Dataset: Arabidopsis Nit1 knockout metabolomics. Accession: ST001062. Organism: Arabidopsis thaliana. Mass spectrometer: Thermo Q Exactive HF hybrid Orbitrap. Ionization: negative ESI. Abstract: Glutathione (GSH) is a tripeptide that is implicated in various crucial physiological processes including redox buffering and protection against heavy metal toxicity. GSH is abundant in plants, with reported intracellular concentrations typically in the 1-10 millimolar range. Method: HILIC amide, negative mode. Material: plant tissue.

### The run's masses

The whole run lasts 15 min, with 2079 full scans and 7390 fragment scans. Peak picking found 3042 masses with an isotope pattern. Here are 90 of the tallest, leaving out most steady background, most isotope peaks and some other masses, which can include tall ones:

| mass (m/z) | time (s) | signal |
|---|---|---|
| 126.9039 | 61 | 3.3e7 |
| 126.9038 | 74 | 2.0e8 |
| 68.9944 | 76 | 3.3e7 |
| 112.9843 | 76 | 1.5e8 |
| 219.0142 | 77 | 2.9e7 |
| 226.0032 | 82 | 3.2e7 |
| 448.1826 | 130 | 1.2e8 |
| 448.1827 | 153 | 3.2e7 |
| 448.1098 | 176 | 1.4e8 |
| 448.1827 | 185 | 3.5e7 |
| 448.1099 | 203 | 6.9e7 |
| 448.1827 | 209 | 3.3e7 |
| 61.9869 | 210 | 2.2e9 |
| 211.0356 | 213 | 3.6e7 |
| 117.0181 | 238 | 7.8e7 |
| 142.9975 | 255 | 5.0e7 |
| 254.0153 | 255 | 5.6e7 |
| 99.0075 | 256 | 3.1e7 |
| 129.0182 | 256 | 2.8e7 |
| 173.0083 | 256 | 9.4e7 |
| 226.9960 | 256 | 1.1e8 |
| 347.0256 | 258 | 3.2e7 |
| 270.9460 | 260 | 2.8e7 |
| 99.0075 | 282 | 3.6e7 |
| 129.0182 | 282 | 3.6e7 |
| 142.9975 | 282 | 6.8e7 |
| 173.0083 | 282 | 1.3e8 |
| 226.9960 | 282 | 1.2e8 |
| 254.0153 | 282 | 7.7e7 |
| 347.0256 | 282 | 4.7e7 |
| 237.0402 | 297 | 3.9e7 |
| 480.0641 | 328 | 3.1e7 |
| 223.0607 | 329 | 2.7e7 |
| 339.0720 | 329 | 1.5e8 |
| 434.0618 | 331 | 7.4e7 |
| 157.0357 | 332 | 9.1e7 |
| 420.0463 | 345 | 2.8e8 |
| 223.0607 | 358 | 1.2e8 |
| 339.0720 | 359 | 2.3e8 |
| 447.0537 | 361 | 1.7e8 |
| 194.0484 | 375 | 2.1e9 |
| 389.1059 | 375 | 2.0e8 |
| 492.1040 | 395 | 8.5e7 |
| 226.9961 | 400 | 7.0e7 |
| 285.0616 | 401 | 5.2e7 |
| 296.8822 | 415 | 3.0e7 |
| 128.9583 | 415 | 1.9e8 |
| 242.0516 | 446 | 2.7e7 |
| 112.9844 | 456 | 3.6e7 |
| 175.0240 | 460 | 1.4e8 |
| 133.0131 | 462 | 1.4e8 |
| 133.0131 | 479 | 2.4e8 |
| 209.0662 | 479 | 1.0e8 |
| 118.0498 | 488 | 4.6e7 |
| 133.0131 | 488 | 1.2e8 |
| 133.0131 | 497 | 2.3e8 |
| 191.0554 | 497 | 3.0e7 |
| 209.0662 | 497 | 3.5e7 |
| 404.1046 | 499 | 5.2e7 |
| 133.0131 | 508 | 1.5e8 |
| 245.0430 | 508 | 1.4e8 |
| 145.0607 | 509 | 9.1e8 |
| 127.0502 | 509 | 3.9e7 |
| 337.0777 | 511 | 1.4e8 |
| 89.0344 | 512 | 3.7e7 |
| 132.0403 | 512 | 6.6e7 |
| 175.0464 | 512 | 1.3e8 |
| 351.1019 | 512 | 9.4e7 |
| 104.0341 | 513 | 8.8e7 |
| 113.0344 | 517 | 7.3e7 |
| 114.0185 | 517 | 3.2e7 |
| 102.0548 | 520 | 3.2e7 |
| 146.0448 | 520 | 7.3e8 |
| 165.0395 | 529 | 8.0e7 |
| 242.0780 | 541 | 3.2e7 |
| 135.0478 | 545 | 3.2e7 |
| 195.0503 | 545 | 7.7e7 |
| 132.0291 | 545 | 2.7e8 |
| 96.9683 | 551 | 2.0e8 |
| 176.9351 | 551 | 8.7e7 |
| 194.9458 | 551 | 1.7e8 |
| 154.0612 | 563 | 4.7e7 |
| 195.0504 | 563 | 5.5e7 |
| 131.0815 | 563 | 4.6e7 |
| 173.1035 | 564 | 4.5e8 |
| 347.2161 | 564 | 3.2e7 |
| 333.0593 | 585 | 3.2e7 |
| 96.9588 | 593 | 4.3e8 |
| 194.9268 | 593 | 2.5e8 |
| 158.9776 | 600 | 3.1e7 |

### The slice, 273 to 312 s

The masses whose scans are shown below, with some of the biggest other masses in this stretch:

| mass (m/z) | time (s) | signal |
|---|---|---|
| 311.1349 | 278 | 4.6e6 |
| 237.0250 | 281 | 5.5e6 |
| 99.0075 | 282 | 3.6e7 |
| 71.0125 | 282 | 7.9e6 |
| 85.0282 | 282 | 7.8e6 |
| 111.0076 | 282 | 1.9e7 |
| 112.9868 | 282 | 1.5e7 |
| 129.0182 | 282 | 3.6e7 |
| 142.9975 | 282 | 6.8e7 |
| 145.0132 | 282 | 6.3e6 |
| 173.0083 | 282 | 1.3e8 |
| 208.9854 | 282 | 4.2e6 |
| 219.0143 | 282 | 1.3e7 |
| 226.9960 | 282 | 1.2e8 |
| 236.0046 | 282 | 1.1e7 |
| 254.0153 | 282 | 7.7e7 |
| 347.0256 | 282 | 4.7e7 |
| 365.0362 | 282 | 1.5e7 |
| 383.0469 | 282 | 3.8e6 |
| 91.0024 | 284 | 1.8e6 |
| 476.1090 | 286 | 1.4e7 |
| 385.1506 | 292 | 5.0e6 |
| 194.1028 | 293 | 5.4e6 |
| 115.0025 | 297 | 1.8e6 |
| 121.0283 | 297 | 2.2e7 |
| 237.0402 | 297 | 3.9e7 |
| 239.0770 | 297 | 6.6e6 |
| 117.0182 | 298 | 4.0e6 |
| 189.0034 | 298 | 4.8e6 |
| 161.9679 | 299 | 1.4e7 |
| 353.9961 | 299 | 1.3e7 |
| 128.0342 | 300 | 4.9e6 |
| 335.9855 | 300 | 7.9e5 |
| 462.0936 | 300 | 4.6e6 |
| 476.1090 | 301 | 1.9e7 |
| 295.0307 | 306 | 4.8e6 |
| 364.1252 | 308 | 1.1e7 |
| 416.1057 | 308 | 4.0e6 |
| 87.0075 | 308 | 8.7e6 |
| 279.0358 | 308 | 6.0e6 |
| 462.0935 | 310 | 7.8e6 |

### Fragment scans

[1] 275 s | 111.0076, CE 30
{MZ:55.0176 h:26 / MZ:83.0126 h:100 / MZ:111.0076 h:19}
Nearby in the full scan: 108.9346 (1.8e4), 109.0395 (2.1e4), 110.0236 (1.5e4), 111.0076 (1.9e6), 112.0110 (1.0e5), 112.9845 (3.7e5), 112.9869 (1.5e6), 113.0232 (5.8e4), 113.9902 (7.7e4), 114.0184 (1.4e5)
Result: Ion C5H3O3-, likely [M-H]- of C5H4O3; structure open. A better scan would help confirm this. Estimated probability 0.84.
Peaks:
  55.0176 C3H3O- (loss of C2O2)
  83.0126 C4H3O2- (loss of CO)
  111.0076 C5H3O3- (precursor)
Structure candidates for C5H4O3 [M-H]-, most likely first:
  3-hydroxy-2H-pyran-2-one, O=c1occcc1O 0.26
  3-Hydroxy-4H-pyran-4-one, O=c1ccocc1O 0.05
  not listed 0.69

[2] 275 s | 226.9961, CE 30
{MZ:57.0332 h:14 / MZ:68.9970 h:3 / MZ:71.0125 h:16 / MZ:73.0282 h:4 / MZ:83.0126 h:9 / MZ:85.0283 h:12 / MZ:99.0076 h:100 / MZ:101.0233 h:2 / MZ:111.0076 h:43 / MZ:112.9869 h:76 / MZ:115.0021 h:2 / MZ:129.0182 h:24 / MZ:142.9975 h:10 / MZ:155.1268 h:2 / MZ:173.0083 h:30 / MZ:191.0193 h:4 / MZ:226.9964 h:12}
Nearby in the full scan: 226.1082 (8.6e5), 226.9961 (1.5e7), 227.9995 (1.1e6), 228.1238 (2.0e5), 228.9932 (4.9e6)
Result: Ion C6H8ClO7-, likely [M-H]- of C6H9ClO7; structure open. Estimated probability 0.81.
Peaks:
  57.0332 C3H5O- (loss of C3H3ClO6)
  71.0125 C3H3O2- (loss of C3H5ClO5)
  73.0282 C3H5O2- (loss of C3H3ClO5)
  83.0126 C4H3O2- (loss of C2H5ClO5)
  85.0283 C4H5O2- (loss of C2H3ClO5)
  99.0076 C4H3O3- (loss of C2H5ClO4)
  111.0076 C5H3O3-
  112.9869 C4HO4-
  129.0182 C5H5O4- (loss of CH3ClO3)
  142.9975 C5H3O5-
  173.0083 C6H5O6-
  191.0193 C6H7O7- (loss of HCl)
  226.9964 C6H8ClO7- (precursor)
Structure candidates, most likely first:
  O=C1OC(C(O)CO)C2(O)OC12O as [M+Cl]- 0.08
  5-[(1S)-1,2-dihydroxyethyl]-4-hydroperoxyoxolane-2,3-dione, O=C1OC(C(O)CO)C(OO)C1=O as [M+Cl]- 0.07
  5-[(1S)-1,2-dihydroxyethyl]-3,3-dihydroxyoxolane-2,4-dione, O=C1OC(C(O)CO)C(=O)C1(O)O as [M+Cl]- 0.06
  O=C(O)C(O)C(O)C(Cl)C(O)C(=O)O as [M-H]- (in silico) 0.04
  not listed 0.75

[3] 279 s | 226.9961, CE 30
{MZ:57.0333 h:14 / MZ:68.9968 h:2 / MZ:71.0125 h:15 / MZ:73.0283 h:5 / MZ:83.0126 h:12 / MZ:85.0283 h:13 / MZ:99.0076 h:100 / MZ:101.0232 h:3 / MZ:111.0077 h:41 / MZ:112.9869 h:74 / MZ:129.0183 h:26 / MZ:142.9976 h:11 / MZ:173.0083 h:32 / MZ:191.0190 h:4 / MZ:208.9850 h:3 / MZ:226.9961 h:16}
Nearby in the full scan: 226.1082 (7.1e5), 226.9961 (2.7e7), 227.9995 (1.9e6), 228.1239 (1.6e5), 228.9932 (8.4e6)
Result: Ion C6H8ClO7-, likely [M-H]- of C6H9ClO7; structure open. Estimated probability 0.81.
Peaks:
  57.0333 C3H5O- (loss of C3H3ClO6)
  71.0125 C3H3O2- (loss of C3H5ClO5)
  73.0283 C3H5O2- (loss of C3H3ClO5)
  83.0126 C4H3O2- (loss of C2H5ClO5)
  85.0283 C4H5O2- (loss of C2H3ClO5)
  99.0076 C4H3O3- (loss of C2H5ClO4)
  111.0077 C5H3O3-
  112.9869 C4HO4-
  129.0183 C5H5O4- (loss of CH3ClO3)
  142.9976 C5H3O5-
  173.0083 C6H5O6-
  226.9961 C6H8ClO7- (precursor)
Structure candidates, most likely first:
  O=C1OC(C(O)CO)C2(O)OC12O as [M+Cl]- 0.08
  5-[(1S)-1,2-dihydroxyethyl]-4-hydroperoxyoxolane-2,3-dione, O=C1OC(C(O)CO)C(OO)C1=O as [M+Cl]- 0.07
  5-[(1S)-1,2-dihydroxyethyl]-3,3-dihydroxyoxolane-2,4-dione, O=C1OC(C(O)CO)C(=O)C1(O)O as [M+Cl]- 0.06
  O=C(O)C(O)C(O)C(Cl)C(O)C(=O)O as [M-H]- (in silico) 0.04
  not listed 0.75

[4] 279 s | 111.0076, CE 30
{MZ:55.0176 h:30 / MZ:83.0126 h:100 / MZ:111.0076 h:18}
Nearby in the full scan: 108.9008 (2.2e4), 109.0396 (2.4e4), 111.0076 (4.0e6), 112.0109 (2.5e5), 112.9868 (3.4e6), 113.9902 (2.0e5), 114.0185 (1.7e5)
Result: Elutes with scan 2, whose fragments include this mass, so it may be a piece formed before the scan. Without that clue: Ion C5H3O3-, likely [M-H]- of C5H4O3; structure open. A better scan would help confirm this. Estimated probability 0.84.
Peaks:
  55.0176 C3H3O- (loss of C2O2)
  83.0126 C4H3O2- (loss of CO)
  111.0076 C5H3O3- (precursor)
Structure candidates for C5H4O3 [M-H]-, most likely first:
  3-hydroxy-2H-pyran-2-one, O=c1occcc1O 0.26
  3-Hydroxy-4H-pyran-4-one, O=c1ccocc1O 0.05
  not listed 0.69

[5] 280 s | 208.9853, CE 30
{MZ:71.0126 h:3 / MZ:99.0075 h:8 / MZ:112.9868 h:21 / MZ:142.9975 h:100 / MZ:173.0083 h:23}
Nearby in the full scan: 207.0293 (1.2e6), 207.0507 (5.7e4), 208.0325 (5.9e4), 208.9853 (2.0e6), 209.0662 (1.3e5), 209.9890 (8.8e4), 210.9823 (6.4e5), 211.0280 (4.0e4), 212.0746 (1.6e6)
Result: Tentatively Dehydroascorbic acid, O=C1OC(C(O)CO)C(=O)C1=O (C6H6O6, [M+Cl]-). Estimated probability 0.53.
Peaks:
  99.0075 C4H3O3- (loss of C2H3ClO3)
  112.9868 C4HO4- (loss of C2H5ClO2)
  142.9975 C5H3O5- (loss of CH3ClO)
  173.0083 C6H5O6- (loss of HCl)
Structure candidates for C6H6O6 [M+Cl]-, most likely first:
  Dehydroascorbic acid, O=C1OC(C(O)CO)C(=O)C1=O 0.53
  not listed 0.47

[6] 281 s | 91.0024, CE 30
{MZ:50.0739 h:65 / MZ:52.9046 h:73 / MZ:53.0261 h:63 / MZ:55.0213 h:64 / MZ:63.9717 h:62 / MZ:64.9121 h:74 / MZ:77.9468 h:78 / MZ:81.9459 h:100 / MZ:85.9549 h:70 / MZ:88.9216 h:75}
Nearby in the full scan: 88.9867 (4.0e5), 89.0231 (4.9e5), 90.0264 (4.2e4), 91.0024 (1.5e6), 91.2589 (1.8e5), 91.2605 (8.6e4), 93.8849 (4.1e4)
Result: Reads as inorganic or metal-containing ion. Estimated probability 0.65.

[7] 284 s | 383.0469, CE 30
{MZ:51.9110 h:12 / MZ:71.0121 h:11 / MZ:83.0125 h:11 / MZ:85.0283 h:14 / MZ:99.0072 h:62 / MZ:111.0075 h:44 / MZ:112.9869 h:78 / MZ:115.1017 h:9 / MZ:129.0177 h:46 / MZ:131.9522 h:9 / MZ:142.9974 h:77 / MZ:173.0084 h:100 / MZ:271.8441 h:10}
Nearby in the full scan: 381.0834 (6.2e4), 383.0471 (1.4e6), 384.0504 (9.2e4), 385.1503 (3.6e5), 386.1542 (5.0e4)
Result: Best ion formula, uncertain: C12H15O14-. Estimated probability 0.82.
Peaks:
  71.0121 C3H3O2-
  83.0125 C4H3O2-
  85.0283 C4H5O2-
  99.0072 C4H3O3-
  111.0075 C5H3O3-
  112.9869 C4HO4-
  129.0177 C5H5O4-
  142.9974 C5H3O5-
  173.0084 C6H5O6-
Structure candidates for C6H8O7 [2M-H]-, most likely first:
  5-[(1S)-1,2-dihydroxyethyl]-3,4,5-trihydroxyfuran-2-one, O=C1OC(O)(C(O)CO)C(O)=C1O 0.19
  5-[(1S)-1,2-dihydroxyethyl]-3,3-dihydroxyoxolane-2,4-dione, O=C1OC(C(O)CO)C(=O)C1(O)O 0.15
  1-(hydroxymethyl)ethane-1,1,2-tricarboxylic acid, O=C(O)CC(CO)(C(=O)O)C(=O)O 0.05
  not listed 0.61

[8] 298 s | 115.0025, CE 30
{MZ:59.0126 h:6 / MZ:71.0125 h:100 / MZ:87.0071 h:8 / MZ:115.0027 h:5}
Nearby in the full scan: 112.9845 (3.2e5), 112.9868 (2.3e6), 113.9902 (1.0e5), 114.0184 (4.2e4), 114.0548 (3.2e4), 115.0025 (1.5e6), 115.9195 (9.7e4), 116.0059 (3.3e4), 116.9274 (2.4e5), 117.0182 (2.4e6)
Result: Ion C4H3O4-, likely [M-H]- of C4H4O4; structure open. A better scan would help confirm this. Estimated probability 0.83.
Peaks:
  59.0126 C2H3O2- (loss of C2O2)
  71.0125 C3H3O2- (loss of CO2)
  87.0071 C3H3O3- (loss of CO)
  115.0027 C4H3O4- (precursor)
Structure candidates for C4H4O4 [M-H]-, most likely first:
  Fumaric acid, O=C(O)C=CC(=O)O 0.04
  Formylpyruvate, O=CCC(=O)C(=O)O 0.04
  3-hydroxyoxolane-2,4-dione, O=C1COC(=O)C1O 0.03
  not listed 0.89

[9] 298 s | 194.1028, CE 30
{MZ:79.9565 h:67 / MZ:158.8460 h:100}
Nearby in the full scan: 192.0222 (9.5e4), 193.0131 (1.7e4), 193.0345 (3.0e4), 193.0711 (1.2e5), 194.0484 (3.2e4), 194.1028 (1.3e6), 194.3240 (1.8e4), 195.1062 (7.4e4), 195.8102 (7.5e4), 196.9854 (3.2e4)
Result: Best ion formula, uncertain: C7H16NO5-. A better scan would help confirm this.

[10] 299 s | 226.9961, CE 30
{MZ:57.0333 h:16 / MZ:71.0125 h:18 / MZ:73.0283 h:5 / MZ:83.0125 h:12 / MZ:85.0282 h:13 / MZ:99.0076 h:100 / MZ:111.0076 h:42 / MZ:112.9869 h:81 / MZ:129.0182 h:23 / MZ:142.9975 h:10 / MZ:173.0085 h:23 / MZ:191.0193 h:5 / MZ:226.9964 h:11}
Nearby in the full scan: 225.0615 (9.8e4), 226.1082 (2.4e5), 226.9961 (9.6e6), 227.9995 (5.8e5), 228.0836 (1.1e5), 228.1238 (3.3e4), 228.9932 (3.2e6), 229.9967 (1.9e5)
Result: Ion C6H8ClO7-, likely [M-H]- of C6H9ClO7; structure open. Estimated probability 0.81.
Peaks:
  57.0333 C3H5O- (loss of C3H3ClO6)
  71.0125 C3H3O2- (loss of C3H5ClO5)
  73.0283 C3H5O2- (loss of C3H3ClO5)
  83.0125 C4H3O2- (loss of C2H5ClO5)
  85.0282 C4H5O2- (loss of C2H3ClO5)
  99.0076 C4H3O3- (loss of C2H5ClO4)
  111.0076 C5H3O3-
  112.9869 C4HO4-
  129.0182 C5H5O4- (loss of CH3ClO3)
  142.9975 C5H3O5-
  173.0085 C6H5O6-
  191.0193 C6H7O7- (loss of HCl)
  226.9964 C6H8ClO7- (precursor)
Structure candidates, most likely first:
  O=C1OC(C(O)CO)C2(O)OC12O as [M+Cl]- 0.08
  5-[(1S)-1,2-dihydroxyethyl]-4-hydroperoxyoxolane-2,3-dione, O=C1OC(C(O)CO)C(OO)C1=O as [M+Cl]- 0.07
  5-[(1S)-1,2-dihydroxyethyl]-3,3-dihydroxyoxolane-2,4-dione, O=C1OC(C(O)CO)C(=O)C1(O)O as [M+Cl]- 0.06
  O=C(O)C(O)C(O)C(Cl)C(O)C(=O)O as [M-H]- (in silico) 0.04
  not listed 0.75

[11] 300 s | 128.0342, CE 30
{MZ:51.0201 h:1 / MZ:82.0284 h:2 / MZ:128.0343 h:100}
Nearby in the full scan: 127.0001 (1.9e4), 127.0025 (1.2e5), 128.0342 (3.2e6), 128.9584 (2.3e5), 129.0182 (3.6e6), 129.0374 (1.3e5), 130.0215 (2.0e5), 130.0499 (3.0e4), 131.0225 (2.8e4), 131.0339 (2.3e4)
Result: Best ion formula, uncertain: C5H6NO3-. A better scan would help confirm this. Estimated probability 0.89.
Peaks:
  82.0284 C4H4NO- (loss of CH2O2)
  128.0343 C5H6NO3- (precursor)

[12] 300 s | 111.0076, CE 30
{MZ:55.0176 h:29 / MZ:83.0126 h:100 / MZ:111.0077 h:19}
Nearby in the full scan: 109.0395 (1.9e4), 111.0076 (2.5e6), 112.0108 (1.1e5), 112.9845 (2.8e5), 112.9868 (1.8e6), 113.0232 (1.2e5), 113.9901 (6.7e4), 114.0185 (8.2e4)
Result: This mass peaks at the same time as that of scan 2, whose fragments include this mass, so it may be a piece broken off in the ion source. Without that clue: Ion C5H3O3-, likely [M-H]- of C5H4O3; structure open. Estimated probability 0.87.
Peaks:
  55.0176 C3H3O- (loss of C2O2)
  83.0126 C4H3O2- (loss of CO)
  111.0077 C5H3O3- (precursor)
Structure candidates for C5H4O3 [M-H]-, most likely first:
  3-hydroxy-2H-pyran-2-one, O=c1occcc1O 0.10
  3-Hydroxy-4H-pyran-4-one, O=c1ccocc1O 0.07
  4-hydroxyfuran-3-carbaldehyde, O=Cc1cocc1O 0.06
  5-hydroxyfuran-2-carbaldehyde, O=Cc1ccc(O)o1 0.04
  5-oxo-2H-furan-3-carbaldehyde, O=CC1=CC(=O)OC1 0.03
  not listed 0.70

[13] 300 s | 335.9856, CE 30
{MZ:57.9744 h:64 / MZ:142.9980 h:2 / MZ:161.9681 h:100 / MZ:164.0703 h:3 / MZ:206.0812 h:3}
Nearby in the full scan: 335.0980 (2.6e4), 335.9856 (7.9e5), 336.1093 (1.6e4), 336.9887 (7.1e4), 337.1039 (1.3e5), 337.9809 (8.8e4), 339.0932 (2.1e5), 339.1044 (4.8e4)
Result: Reads as inorganic or metal-containing ion. Estimated probability 0.80.

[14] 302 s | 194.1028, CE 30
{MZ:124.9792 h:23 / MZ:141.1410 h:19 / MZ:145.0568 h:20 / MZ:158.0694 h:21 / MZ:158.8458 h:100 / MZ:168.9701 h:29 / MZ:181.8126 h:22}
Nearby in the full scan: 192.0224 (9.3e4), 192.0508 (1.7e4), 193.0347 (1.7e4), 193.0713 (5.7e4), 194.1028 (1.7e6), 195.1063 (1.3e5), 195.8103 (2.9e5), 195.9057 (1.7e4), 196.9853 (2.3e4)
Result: Best ion formula, uncertain: C7H16NO5-. A better scan would help confirm this.

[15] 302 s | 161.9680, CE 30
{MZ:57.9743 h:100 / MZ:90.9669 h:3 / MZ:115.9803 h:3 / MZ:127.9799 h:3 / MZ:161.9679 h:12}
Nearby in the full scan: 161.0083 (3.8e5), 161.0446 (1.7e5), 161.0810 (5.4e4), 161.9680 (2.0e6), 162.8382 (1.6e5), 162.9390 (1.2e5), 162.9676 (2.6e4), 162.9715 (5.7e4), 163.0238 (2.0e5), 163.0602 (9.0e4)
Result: Reads as inorganic or metal-containing ion. Estimated probability 0.80.

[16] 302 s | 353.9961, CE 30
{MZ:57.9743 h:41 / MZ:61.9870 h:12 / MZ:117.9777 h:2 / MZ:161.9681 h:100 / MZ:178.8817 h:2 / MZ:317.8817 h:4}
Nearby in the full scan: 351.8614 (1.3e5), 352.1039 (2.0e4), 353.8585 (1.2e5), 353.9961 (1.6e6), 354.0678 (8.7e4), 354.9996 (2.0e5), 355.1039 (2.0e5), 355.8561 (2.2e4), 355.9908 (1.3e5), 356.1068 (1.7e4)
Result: Reads as inorganic or metal-containing ion. A better scan would help confirm this. Estimated probability 0.78.

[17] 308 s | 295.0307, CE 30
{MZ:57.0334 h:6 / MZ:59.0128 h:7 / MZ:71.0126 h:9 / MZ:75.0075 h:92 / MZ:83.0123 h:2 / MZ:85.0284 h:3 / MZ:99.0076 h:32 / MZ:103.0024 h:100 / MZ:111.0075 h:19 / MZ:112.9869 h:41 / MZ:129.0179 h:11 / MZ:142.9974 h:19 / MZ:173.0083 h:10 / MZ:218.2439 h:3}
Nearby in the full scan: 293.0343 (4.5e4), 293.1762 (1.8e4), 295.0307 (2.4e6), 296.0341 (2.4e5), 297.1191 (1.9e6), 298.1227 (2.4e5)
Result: Ion C9H11O11-, likely [M-H]- of C9H12O11; structure open. Estimated probability 0.82.
Peaks:
  57.0334 C3H5O-
  59.0128 C2H3O2-
  71.0126 C3H3O2-
  75.0075 C2H3O3-
  99.0076 C4H3O3- (loss of C5H8O8)
  103.0024 C3H3O4- (loss of C6H8O7)
  111.0075 C5H3O3- (loss of C4H8O8)
  112.9869 C4HO4- (loss of C5H10O7)
  129.0179 C5H5O4- (loss of C4H6O7)
  142.9974 C5H3O5- (loss of C4H8O6)
  173.0083 C6H5O6- (loss of C3H6O5)

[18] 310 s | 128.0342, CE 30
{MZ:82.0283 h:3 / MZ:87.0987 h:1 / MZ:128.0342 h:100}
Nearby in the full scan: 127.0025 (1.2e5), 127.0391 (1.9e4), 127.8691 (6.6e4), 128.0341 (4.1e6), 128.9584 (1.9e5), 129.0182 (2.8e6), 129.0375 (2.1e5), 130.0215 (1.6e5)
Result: Composition C5H6NO3-; not identified further. A better scan would help confirm this. Estimated probability 0.90.
Peaks:
  82.0283 C4H4NO- (loss of CH2O2)
  128.0342 C5H6NO3- (precursor)

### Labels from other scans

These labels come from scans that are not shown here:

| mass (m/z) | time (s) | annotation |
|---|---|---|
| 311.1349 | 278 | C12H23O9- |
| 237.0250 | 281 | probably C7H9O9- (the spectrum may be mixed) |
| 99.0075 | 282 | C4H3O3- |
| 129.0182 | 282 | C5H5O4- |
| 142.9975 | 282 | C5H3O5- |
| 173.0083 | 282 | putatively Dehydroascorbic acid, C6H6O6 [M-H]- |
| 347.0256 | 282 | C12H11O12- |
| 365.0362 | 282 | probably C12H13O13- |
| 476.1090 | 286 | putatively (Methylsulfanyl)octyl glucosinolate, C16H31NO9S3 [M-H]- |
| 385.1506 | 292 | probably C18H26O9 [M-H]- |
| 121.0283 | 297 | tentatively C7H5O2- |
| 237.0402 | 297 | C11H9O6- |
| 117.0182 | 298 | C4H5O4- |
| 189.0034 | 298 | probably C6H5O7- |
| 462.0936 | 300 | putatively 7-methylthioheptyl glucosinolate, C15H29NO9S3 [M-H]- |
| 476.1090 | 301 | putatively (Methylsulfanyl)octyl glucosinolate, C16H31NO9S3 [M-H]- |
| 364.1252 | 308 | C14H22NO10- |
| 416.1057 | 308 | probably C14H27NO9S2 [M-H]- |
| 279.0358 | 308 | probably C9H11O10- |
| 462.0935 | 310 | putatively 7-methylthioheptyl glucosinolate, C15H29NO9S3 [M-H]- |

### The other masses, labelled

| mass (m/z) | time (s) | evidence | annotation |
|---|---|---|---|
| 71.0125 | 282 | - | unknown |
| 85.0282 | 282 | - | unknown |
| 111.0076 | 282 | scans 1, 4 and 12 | probably C5H4O3 [M-H]- |
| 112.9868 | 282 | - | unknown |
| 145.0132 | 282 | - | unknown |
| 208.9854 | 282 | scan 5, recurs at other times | tentatively Dehydroascorbic acid, C6H6O6 [M+Cl]- (perhaps background, or a peak's tail) |
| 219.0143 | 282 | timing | probably [M+HCOO]- of the molecule that gives 173.0083 (putatively Dehydroascorbic acid) |
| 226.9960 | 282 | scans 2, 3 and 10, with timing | probably [M+Cl]- of the molecule that gives 237.0250 (C6H8O7) |
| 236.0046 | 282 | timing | probably [M+NO3]- of the molecule that gives 173.0083 (putatively Dehydroascorbic acid) |
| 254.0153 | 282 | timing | probably [M+NO3]- of the molecule that gives 237.0250 (C6H8O7) |
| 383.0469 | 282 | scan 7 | tentatively C12H15O14- |
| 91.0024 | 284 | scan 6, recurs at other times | probably an inorganic or metal-containing ion (perhaps background, or a peak's tail) |
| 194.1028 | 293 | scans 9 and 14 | tentatively C7H16NO5- |
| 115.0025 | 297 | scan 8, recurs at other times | probably C4H4O4 [M-H]- (perhaps background, or a peak's tail) |
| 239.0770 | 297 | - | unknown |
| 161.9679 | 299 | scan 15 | probably an inorganic or metal-containing ion |
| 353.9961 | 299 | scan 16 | probably an inorganic or metal-containing ion |
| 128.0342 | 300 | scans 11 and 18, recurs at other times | tentatively C5H6NO3- (perhaps background, or a peak's tail) |
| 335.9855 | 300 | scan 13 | probably an inorganic or metal-containing ion |
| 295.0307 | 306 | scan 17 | probably C9H12O11 [M-H]- |
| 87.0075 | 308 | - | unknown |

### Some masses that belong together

- At 281 s, 3 masses probably come from one molecule, C6H8O7: 237.0250 [M+HCOO]-, 226.9960 [M+Cl]- and 254.0153 [M+NO3]-.
- At 282 s, 3 masses probably come from one molecule, putatively Dehydroascorbic acid (C6H6O6): 173.0083 [M-H]-, 219.0143 [M+HCOO]- and 236.0046 [M+NO3]-.